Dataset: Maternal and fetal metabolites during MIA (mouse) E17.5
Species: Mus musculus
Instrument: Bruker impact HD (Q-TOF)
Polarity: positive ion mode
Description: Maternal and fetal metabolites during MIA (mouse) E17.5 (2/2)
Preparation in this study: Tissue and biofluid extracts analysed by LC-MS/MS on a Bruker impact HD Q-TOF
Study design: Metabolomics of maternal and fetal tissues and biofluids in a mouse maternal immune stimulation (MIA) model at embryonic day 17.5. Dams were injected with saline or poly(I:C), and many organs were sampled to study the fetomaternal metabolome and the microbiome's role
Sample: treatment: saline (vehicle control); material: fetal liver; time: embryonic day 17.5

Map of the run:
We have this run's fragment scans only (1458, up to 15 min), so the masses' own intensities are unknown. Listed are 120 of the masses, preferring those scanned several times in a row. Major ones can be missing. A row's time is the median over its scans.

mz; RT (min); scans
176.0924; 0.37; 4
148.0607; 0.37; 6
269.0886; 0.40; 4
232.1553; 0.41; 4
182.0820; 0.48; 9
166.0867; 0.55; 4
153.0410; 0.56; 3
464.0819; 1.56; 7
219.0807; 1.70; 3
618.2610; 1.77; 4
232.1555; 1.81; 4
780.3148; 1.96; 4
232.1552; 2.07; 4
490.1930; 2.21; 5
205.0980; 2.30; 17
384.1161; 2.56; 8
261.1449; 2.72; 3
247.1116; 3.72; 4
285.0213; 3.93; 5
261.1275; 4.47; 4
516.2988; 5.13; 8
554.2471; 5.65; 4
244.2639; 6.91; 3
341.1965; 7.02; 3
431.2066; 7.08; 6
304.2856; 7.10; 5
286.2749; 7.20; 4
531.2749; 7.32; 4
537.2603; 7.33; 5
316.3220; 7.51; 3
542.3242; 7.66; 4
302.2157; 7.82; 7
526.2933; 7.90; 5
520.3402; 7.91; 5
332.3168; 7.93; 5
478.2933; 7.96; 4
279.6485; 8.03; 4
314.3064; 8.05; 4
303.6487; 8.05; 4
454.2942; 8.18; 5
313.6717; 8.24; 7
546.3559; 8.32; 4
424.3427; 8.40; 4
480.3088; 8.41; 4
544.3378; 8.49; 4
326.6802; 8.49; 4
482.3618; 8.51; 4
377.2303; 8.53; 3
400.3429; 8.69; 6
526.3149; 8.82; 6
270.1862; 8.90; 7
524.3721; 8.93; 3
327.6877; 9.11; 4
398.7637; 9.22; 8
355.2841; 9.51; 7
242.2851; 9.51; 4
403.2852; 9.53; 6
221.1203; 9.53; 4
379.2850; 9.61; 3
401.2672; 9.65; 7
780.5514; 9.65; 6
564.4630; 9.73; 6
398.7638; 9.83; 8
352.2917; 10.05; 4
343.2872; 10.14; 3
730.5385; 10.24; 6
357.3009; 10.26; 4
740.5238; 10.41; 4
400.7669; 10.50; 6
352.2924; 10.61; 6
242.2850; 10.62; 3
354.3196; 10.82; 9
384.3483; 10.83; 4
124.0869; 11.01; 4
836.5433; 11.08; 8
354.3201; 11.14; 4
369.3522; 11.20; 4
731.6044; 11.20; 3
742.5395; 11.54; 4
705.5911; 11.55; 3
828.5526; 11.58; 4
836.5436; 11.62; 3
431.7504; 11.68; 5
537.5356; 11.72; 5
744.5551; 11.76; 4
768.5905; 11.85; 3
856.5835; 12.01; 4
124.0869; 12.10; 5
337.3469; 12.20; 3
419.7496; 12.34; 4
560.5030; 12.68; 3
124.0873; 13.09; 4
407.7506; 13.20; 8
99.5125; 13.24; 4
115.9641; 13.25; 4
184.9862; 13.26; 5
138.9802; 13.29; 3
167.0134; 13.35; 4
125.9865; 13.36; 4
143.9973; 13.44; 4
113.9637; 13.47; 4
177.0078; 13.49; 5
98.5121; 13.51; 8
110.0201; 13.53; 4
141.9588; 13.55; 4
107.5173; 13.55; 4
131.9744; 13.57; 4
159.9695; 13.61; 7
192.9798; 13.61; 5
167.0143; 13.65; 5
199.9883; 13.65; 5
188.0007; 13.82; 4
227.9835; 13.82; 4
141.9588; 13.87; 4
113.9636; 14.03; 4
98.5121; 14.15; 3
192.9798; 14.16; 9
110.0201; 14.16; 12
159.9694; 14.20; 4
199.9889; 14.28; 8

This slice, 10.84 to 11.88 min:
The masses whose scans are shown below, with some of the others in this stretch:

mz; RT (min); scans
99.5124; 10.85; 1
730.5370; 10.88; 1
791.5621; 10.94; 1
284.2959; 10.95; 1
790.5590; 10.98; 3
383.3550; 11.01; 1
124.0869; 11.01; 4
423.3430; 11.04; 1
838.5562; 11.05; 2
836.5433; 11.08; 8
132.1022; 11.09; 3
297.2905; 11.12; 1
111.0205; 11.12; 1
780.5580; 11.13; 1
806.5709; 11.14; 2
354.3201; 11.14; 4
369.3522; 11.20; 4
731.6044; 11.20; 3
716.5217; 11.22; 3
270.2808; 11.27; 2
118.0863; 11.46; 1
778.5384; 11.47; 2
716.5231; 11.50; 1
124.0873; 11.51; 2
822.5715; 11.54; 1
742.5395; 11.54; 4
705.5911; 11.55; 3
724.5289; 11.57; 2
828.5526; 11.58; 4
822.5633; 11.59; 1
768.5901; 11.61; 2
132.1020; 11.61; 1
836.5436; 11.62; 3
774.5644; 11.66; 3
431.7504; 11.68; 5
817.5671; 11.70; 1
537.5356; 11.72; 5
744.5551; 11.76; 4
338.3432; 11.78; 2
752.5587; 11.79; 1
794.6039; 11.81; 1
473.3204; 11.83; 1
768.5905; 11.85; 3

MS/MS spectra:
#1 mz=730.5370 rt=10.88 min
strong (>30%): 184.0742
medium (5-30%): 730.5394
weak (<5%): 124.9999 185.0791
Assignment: Likely formula C40H76NO8P ([M+H]+, ion C40H77NO8P+).
Assigned peaks:
- 184.0742 = C5H15NO4P+
- 730.5394 = C40H77NO8P+ (precursor)

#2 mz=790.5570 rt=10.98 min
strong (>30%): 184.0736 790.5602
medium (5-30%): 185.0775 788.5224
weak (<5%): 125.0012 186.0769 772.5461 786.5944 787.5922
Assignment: Likely formula C42H80NO10P ([M+H]+, ion C42H81NO10P+).
Assigned peaks:
- 125.0012 = C2H6O4P+
- 184.0736 = C5H15NO4P+
- 772.5461 = C42H79NO9P+ (H2O lost)
- 790.5602 = C42H81NO10P+ (precursor)

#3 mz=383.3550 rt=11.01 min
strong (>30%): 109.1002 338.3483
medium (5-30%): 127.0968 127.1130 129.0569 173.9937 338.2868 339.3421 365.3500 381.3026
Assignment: Best ion formula, uncertain: C24H47O3+. A better scan would help confirm this.
Assigned peaks:
- 109.1002 = C8H13+
- 127.1130 = C8H15O+

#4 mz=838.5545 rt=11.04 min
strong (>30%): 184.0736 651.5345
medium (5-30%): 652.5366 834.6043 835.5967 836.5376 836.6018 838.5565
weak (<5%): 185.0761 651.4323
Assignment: Tentatively the lipid PS 40:6 (C46H78NO10P, [M+H]+). What was isolated is the M+2 isotope of that ion.

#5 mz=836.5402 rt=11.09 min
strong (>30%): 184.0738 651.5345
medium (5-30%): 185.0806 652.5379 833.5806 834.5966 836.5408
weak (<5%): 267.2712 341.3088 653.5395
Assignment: Lipid: PS 40:6 (C46H78NO10P, [M+H]+). Only the total of carbons and double bonds is known.
Assigned peaks:
- 185.0806 = C9H13O4+
- 836.5408 = C46H79NO10P+ (precursor)

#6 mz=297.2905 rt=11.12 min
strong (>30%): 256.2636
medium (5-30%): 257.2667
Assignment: Best ion formula, uncertain: C18H37N2O+. A better scan would help confirm this.
Assigned peaks:
- 256.2636 = C16H34NO+ (C2H3N lost)

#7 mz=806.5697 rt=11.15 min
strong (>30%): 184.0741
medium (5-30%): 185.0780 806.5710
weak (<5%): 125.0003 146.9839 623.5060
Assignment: Likely formula C46H80NO8P ([M+H]+, ion C46H81NO8P+). Likely class: Glycerophospholipids.
Assigned peaks:
- 146.9839 = C4H4O4P+
- 184.0741 = C5H15NO4P+
- 806.5710 = C46H81NO8P+ (precursor)

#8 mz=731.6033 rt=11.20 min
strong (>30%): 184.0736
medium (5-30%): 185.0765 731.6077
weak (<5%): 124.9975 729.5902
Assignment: Ion formula C41H84N2O6P+; adduct and structure open. A better scan would help confirm this.
Assigned peaks:
- 184.0736 = C5H15NO4P+
- 731.6077 = C41H84N2O6P+ (precursor)

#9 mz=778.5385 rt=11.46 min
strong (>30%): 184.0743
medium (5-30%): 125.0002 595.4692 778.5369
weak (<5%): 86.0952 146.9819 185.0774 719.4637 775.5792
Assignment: [M+H]+ of PC 36:6, C44H76NO8P.
Assigned peaks:
- 125.0002 = C2H6O4P+
- 184.0743 = C5H15NO4P+
- 778.5369 = C44H77NO8P+ (precursor)

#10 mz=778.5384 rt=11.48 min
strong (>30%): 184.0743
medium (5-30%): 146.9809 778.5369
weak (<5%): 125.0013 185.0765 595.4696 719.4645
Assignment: [M+H]+ of PC 36:6, C44H76NO8P.
Assigned peaks:
- 184.0743 = C5H15NO4P+
- 778.5369 = C44H77NO8P+ (precursor)

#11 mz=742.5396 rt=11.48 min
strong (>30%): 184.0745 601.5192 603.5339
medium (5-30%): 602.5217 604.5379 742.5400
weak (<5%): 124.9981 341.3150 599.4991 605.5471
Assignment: Ion formula C41H77NO8P+; adduct and structure open.
Assigned peaks:
- 184.0745 = C5H15NO4P+
- 601.5192 = C39H69O4+
- 603.5339 = C39H71O4+
- 742.5400 = C41H77NO8P+ (precursor)

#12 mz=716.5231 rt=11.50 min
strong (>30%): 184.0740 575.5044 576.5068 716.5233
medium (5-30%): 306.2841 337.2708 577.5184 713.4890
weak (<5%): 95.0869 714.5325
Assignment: Ion formula C39H75NO8P+; adduct and structure open. Likely class: Glycerophospholipids.
Assigned peaks:
- 95.0869 = C7H11+
- 184.0740 = C5H15NO4P+
- 575.5044 = C37H67O4+
- 577.5184 = C37H69O4+
- 716.5233 = C39H75NO8P+ (precursor)

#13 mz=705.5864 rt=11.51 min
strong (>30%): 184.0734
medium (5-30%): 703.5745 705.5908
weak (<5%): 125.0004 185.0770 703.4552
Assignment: Ion formula C39H82N2O6P+; adduct and structure open.
Assigned peaks:
- 184.0734 = C5H15NO4P+
- 705.5908 = C39H82N2O6P+ (precursor)

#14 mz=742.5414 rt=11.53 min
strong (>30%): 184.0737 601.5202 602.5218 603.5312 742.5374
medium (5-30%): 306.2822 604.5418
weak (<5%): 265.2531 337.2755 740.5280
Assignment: Ion formula C41H77NO8P+; adduct and structure open.
Assigned peaks:
- 184.0737 = C5H15NO4P+
- 265.2531 = C18H33O+
- 337.2755 = C21H37O3+
- 601.5202 = C39H69O4+
- 742.5374 = C41H77NO8P+ (precursor)

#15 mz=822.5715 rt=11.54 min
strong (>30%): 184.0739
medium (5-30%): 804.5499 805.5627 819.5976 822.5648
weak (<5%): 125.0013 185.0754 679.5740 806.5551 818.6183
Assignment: Probably PC 38:6;O, C46H80NO9P, as [M+H]+.
Assigned peaks:
- 184.0739 = C5H15NO4P+
- 804.5499 = C46H79NO8P+ (H2O lost)
- 822.5648 = C46H81NO9P+ (precursor)

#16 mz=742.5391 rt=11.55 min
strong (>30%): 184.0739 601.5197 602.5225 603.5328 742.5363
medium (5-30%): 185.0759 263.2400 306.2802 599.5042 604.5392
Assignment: Ion formula C41H77NO8P+; adduct and structure open.
Assigned peaks:
- 184.0739 = C5H15NO4P+
- 306.2802 = C20H36NO+
- 599.5042 = C39H67O4+
- 601.5197 = C39H69O4+
- 603.5328 = C39H71O4+
- 742.5363 = C41H77NO8P+ (precursor)

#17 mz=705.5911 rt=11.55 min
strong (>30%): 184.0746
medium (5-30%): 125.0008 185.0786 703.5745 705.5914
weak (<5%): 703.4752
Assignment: Fragments are those of a sphingomyelin. Mass fits SM 34:0;O2, C39H81N2O6P, as [M+H]+. Sum composition; the individual chains are not resolved.
Assigned peaks:
- 125.0008 = C2H6O4P+
- 184.0746 = C5H15NO4P+
- 705.5914 = C39H82N2O6P+ (precursor)

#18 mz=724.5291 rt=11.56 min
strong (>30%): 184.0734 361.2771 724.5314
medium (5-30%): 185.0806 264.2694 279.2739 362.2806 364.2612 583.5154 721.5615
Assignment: Ion formula C41H75NO7P+; adduct and structure open.
Assigned peaks:
- 184.0734 = C5H15NO4P+
- 185.0806 = C9H13O4+
- 264.2694 = C18H34N+
- 364.2612 = C18H39NO4P+
- 724.5314 = C41H75NO7P+ (precursor)

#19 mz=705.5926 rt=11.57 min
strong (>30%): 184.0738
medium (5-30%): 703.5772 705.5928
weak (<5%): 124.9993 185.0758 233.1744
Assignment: SM 34:0;O2, C39H81N2O6P, [M+H]+; sphingomyelin by its class-specific fragments.
Assigned peaks:
- 184.0738 = C5H15NO4P+
- 705.5928 = C39H82N2O6P+ (precursor)

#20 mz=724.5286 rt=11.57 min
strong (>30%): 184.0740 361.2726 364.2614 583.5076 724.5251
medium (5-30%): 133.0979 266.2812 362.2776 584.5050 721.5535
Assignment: Ion formula C41H75NO7P+; adduct and structure open.
Assigned peaks:
- 184.0740 = C5H15NO4P+
- 361.2726 = C23H37O3+
- 364.2614 = C18H39NO4P+
- 583.5076 = C39H67O3+
- 584.5050 = C38H66NO3+
- 724.5251 = C41H75NO7P+ (precursor)

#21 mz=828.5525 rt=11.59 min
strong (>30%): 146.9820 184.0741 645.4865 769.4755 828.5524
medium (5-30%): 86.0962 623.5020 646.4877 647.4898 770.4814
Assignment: Ion formula C46H80NNaO8P+; adduct and structure open. Likely class: Glycerophospholipids.
Assigned peaks:
- 86.0962 = C5H12N+
- 146.9820 = C2H5NaO4P+
- 769.4755 = C43H71NaO8P+ (C3H9N lost)
- 770.4814 = C43H72NaO8P+•
- 828.5524 = C46H80NNaO8P+ (precursor)

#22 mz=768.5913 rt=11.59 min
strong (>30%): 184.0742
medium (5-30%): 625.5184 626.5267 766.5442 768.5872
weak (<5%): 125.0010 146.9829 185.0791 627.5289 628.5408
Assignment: [M+H]+ of PC O-36:4, C44H82NO7P.
Assigned peaks:
- 125.0010 = C2H6O4P+
- 184.0742 = C5H15NO4P+
- 626.5267 = C37H73NO4P+
- 768.5872 = C44H83NO7P+ (precursor)

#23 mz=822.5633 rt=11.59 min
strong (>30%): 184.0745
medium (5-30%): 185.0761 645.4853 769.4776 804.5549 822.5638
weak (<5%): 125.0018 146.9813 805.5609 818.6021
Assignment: [M+H]+ of PC 38:6;O, C46H80NO9P.
Assigned peaks:
- 184.0745 = C5H15NO4P+
- 804.5549 = C46H79NO8P+ (H2O lost)
- 822.5638 = C46H81NO9P+ (precursor)

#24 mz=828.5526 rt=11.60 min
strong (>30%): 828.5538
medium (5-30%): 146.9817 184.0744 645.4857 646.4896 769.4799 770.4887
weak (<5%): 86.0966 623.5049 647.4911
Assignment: Ion formula C46H80NNaO8P+; adduct and structure open.
Assigned peaks:
- 86.0966 = C5H12N+
- 146.9817 = C2H5NaO4P+
- 769.4799 = C43H71NaO8P+ (C3H9N lost)
- 770.4887 = C43H72NaO8P+•
- 828.5538 = C46H80NNaO8P+ (precursor)

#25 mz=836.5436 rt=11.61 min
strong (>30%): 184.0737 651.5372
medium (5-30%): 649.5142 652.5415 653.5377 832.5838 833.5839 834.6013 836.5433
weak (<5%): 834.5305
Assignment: Likely formula C46H78NO10P ([M+H]+, ion C46H79NO10P+).
Assigned peaks:
- 184.0737 = C5H15NO4P+
- 653.5377 = C39H73O7+
- 836.5433 = C46H79NO10P+ (precursor)

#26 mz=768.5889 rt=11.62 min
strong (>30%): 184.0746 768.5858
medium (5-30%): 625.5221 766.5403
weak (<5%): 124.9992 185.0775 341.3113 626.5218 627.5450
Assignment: [M+H]+ of PC O-36:4, C44H82NO7P (rule-based lipid annotation). Only the total of carbons and double bonds is known.
Assigned peaks:
- 184.0746 = C5H15NO4P+
- 768.5858 = C44H83NO7P+ (precursor)

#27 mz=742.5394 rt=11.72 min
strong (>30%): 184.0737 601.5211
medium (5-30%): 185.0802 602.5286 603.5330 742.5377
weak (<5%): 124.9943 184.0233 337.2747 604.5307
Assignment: Ion formula C41H77NO8P+; adduct and structure open.
Assigned peaks:
- 184.0737 = C5H15NO4P+
- 185.0802 = C9H13O4+
- 601.5211 = C39H69O4+
- 602.5286 = C35H73NO4P+
- 603.5330 = C39H71O4+
- 742.5377 = C41H77NO8P+ (precursor)

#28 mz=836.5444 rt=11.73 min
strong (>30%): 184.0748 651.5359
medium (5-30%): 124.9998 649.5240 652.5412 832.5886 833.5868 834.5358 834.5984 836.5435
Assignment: Likely formula C46H78NO10P ([M+H]+, ion C46H79NO10P+). Likely class: Glycerophospholipids.
Assigned peaks:
- 124.9998 = C2H6O4P+
- 836.5435 = C46H79NO10P+ (precursor)

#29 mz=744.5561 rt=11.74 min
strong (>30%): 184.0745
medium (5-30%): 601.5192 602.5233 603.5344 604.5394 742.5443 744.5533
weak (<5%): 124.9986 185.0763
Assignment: Ion formula C41H79NO8P+; adduct and structure open.
Assigned peaks:
- 184.0745 = C5H15NO4P+
- 601.5192 = C39H69O4+
- 603.5344 = C39H71O4+
- 744.5533 = C41H79NO8P+ (precursor)

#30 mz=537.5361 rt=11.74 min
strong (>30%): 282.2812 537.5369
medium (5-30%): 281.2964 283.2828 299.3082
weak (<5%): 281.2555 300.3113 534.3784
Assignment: [M+H]+ of C34H68N2O2; a weak lead is N-[2-(hexadecanoylamino)ethyl]hexadecanamide, CCCCCCCCCCCCCCCC(=O)NCCNC(=O)CCCCCCCCCCCCCCC or something close to it.
Assigned peaks:
- 281.2964 = C18H37N2+
- 282.2812 = C18H36NO+
- 299.3082 = C18H39N2O+
- 537.5369 = C34H69N2O2+ (precursor)
Candidates for C34H68N2O2 [M+H]+, with the chance of each:
- N-[2-(hexadecanoylamino)ethyl]hexadecanamide, CCCCCCCCCCCCCCCC(=O)NCCNC(=O)CCCCCCCCCCCCCCC 0.39
- something else 0.61

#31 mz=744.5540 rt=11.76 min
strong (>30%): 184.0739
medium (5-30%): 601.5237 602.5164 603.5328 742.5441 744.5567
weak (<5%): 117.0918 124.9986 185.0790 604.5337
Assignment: Ion formula C41H79NO8P+; adduct and structure open.
Assigned peaks:
- 184.0739 = C5H15NO4P+
- 601.5237 = C39H69O4+
- 602.5164 = C38H68NO4+
- 603.5328 = C39H71O4+
- 744.5567 = C41H79NO8P+ (precursor)

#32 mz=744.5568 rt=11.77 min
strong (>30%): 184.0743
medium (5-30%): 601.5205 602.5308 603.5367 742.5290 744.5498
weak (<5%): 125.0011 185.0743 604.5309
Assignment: Ion formula C41H79NO8P+; adduct and structure open. Likely class: Glycerophospholipids. A better scan would help confirm this.
Assigned peaks:
- 184.0743 = C5H15NO4P+
- 601.5205 = C39H69O4+
- 602.5308 = C35H73NO4P+
- 603.5367 = C39H71O4+
- 744.5498 = C41H79NO8P+ (precursor)

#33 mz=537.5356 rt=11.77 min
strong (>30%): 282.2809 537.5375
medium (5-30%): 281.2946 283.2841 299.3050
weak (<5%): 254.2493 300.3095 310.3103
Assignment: [M+H]+ of C34H68N2O2; a weak lead is N-[2-(hexadecanoylamino)ethyl]hexadecanamide, CCCCCCCCCCCCCCCC(=O)NCCNC(=O)CCCCCCCCCCCCCCC or something close to it.
Assigned peaks:
- 254.2493 = C16H32NO+
- 281.2946 = C18H37N2+
- 282.2809 = C18H36NO+
- 299.3050 = C18H39N2O+
- 537.5375 = C34H69N2O2+ (precursor)
Candidates for C34H68N2O2 [M+H]+, with the chance of each:
- N-[2-(hexadecanoylamino)ethyl]hexadecanamide, CCCCCCCCCCCCCCCC(=O)NCCNC(=O)CCCCCCCCCCCCCCC 0.39
- something else 0.61

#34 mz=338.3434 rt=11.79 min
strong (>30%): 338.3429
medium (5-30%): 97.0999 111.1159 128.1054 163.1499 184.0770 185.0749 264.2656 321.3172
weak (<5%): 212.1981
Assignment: Losses from the precursor: NH3 to 321.3172. Small ions: 111.1159 C8H15+. No formula scored well. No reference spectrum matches.

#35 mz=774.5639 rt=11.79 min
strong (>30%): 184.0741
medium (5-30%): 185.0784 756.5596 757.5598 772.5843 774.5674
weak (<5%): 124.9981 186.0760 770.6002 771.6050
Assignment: Tentatively the lipid PC 34:2;O (C42H80NO9P, [M+H]+).
Assigned peaks:
- 184.0741 = C5H15NO4P+
- 756.5596 = C42H79NO8P+ (H2O lost)
- 774.5674 = C42H81NO9P+ (precursor)

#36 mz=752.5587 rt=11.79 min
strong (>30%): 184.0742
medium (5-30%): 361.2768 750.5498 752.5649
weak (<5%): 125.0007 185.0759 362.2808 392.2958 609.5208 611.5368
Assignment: Ion formula C43H79NO7P+; adduct and structure open.
Assigned peaks:
- 184.0742 = C5H15NO4P+
- 752.5649 = C43H79NO7P+ (precursor)

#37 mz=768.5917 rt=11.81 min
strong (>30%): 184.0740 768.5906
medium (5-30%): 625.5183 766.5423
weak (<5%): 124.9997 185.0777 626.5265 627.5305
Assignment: ether phosphatidylcholine; PC O-36:4; C44H82NO7P; [M+H]+.
Assigned peaks:
- 184.0740 = C5H15NO4P+
- 768.5906 = C44H83NO7P+ (precursor)

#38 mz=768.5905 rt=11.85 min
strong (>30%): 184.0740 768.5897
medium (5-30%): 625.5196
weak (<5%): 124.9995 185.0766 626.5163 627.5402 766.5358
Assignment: Level 3: PC O-36:4 | C44H82NO7P | [M+H]+. Sum composition; the individual chains are not resolved.
Assigned peaks:
- 124.9995 = C2H6O4P+
- 184.0740 = C5H15NO4P+
- 768.5897 = C44H83NO7P+ (precursor)

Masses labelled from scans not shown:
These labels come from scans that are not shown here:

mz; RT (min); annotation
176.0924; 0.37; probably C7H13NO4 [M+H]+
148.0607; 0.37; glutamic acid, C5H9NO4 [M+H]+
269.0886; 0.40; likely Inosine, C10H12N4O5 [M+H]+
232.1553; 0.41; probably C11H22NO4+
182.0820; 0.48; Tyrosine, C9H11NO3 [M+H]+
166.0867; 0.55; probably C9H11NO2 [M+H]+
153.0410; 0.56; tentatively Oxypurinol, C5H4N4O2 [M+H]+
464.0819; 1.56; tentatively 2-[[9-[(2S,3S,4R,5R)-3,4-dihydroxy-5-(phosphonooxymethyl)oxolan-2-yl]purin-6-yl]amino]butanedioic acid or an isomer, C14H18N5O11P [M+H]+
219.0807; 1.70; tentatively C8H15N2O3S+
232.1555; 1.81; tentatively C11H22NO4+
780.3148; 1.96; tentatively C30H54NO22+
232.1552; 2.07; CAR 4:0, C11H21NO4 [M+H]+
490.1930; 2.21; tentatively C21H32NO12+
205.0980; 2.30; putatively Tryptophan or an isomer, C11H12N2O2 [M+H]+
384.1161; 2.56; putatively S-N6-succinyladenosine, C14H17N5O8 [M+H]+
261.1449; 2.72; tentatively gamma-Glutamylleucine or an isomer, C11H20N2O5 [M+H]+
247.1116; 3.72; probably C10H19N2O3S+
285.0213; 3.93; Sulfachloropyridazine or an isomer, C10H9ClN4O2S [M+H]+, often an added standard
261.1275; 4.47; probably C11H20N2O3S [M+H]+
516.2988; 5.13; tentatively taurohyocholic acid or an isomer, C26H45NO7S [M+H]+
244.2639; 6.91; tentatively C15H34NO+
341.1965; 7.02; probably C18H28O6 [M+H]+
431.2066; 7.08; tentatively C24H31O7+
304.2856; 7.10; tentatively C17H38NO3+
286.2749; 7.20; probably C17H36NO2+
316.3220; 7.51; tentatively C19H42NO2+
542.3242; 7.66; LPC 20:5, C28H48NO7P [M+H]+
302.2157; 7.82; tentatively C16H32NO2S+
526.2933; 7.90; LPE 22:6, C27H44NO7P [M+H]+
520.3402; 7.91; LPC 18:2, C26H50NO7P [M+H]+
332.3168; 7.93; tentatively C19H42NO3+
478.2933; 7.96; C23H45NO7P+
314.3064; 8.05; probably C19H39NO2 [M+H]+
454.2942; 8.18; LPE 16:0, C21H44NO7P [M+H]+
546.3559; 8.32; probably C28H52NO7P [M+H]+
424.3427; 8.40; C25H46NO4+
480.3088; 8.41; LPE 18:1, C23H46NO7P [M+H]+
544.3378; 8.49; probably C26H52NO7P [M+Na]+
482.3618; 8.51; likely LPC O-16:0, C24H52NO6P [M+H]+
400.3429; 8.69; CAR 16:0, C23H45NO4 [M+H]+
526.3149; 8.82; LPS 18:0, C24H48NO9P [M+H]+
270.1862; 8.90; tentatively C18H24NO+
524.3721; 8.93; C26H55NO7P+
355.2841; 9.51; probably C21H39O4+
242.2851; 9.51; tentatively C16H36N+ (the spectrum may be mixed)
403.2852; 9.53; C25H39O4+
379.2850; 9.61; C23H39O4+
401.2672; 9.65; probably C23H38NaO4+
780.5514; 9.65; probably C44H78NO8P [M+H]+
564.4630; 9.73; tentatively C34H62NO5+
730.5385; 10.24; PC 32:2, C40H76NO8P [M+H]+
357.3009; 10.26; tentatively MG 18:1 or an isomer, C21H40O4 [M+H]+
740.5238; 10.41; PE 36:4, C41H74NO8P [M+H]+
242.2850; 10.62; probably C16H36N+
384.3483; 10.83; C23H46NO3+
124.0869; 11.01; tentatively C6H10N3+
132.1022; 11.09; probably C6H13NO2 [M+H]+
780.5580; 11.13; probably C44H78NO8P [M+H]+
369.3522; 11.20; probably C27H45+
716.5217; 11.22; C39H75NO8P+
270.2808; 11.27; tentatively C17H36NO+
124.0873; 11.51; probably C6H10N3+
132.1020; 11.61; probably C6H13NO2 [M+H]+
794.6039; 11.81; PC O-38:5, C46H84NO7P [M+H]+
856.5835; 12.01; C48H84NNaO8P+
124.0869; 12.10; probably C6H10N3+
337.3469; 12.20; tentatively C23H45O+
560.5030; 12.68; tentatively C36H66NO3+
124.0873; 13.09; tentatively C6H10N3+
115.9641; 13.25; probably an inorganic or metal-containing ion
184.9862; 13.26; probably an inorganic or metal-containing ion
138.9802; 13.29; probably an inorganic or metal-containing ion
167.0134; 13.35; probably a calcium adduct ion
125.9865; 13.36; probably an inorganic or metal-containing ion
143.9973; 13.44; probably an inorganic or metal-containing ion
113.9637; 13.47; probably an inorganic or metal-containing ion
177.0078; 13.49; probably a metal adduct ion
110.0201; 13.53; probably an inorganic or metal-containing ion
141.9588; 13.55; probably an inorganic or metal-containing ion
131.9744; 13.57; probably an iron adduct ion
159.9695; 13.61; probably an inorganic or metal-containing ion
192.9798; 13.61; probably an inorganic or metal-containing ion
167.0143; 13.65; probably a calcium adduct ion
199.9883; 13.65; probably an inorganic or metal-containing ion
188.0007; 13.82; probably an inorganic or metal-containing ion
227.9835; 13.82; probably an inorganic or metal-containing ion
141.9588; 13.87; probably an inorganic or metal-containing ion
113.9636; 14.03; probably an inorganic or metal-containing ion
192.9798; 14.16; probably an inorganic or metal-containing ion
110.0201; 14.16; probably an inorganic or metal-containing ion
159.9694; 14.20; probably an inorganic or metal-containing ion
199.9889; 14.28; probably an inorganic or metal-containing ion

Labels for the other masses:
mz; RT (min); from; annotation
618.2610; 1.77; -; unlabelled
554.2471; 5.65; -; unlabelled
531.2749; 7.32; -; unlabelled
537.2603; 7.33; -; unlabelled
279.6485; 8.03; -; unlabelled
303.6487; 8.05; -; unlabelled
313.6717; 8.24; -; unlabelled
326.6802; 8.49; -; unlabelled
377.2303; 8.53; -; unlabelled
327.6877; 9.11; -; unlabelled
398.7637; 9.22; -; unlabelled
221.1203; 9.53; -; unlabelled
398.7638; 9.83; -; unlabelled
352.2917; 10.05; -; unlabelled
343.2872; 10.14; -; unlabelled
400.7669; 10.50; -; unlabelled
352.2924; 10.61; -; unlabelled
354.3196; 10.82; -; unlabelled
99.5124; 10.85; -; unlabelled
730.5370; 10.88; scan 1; probably C40H76NO8P [M+H]+
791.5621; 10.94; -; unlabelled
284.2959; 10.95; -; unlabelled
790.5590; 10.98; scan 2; probably C42H80NO10P [M+H]+
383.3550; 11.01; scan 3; tentatively C24H47O3+
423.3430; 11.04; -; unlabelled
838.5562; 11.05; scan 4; perhaps an isotope peak of C46H79NO10P+
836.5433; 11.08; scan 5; PS 40:6, C46H78NO10P [M+H]+
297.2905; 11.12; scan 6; tentatively C18H37N2O+
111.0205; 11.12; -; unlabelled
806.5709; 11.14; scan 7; probably C46H80NO8P [M+H]+
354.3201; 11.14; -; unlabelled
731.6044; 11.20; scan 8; probably C41H84N2O6P+
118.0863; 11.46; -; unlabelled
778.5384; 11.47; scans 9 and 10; PC 36:6, C44H76NO8P [M+H]+
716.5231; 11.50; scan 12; C39H75NO8P+
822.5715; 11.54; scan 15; likely PC 38:6;O, C46H80NO9P [M+H]+
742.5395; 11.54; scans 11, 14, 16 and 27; C41H77NO8P+
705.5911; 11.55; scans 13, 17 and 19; SM 34:0;O2, C39H81N2O6P [M+H]+
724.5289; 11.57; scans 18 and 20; C41H75NO7P+
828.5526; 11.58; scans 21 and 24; C46H80NNaO8P+
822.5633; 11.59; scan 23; PC 38:6;O, C46H80NO9P [M+H]+
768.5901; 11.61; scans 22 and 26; PC O-36:4, C44H82NO7P [M+H]+
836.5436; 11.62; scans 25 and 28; probably C46H78NO10P [M+H]+
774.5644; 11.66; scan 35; tentatively PC 34:2;O, C42H80NO9P [M+H]+
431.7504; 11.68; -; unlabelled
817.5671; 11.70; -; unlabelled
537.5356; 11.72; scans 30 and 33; tentatively N-[2-(hexadecanoylamino)ethyl]hexadecanamide or an isomer, C34H68N2O2 [M+H]+, usually a lab contaminant
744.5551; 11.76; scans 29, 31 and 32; C41H79NO8P+
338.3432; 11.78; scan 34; unlabelled
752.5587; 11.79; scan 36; C43H79NO7P+
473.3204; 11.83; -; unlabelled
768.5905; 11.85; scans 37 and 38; PC O-36:4, C44H82NO7P [M+H]+
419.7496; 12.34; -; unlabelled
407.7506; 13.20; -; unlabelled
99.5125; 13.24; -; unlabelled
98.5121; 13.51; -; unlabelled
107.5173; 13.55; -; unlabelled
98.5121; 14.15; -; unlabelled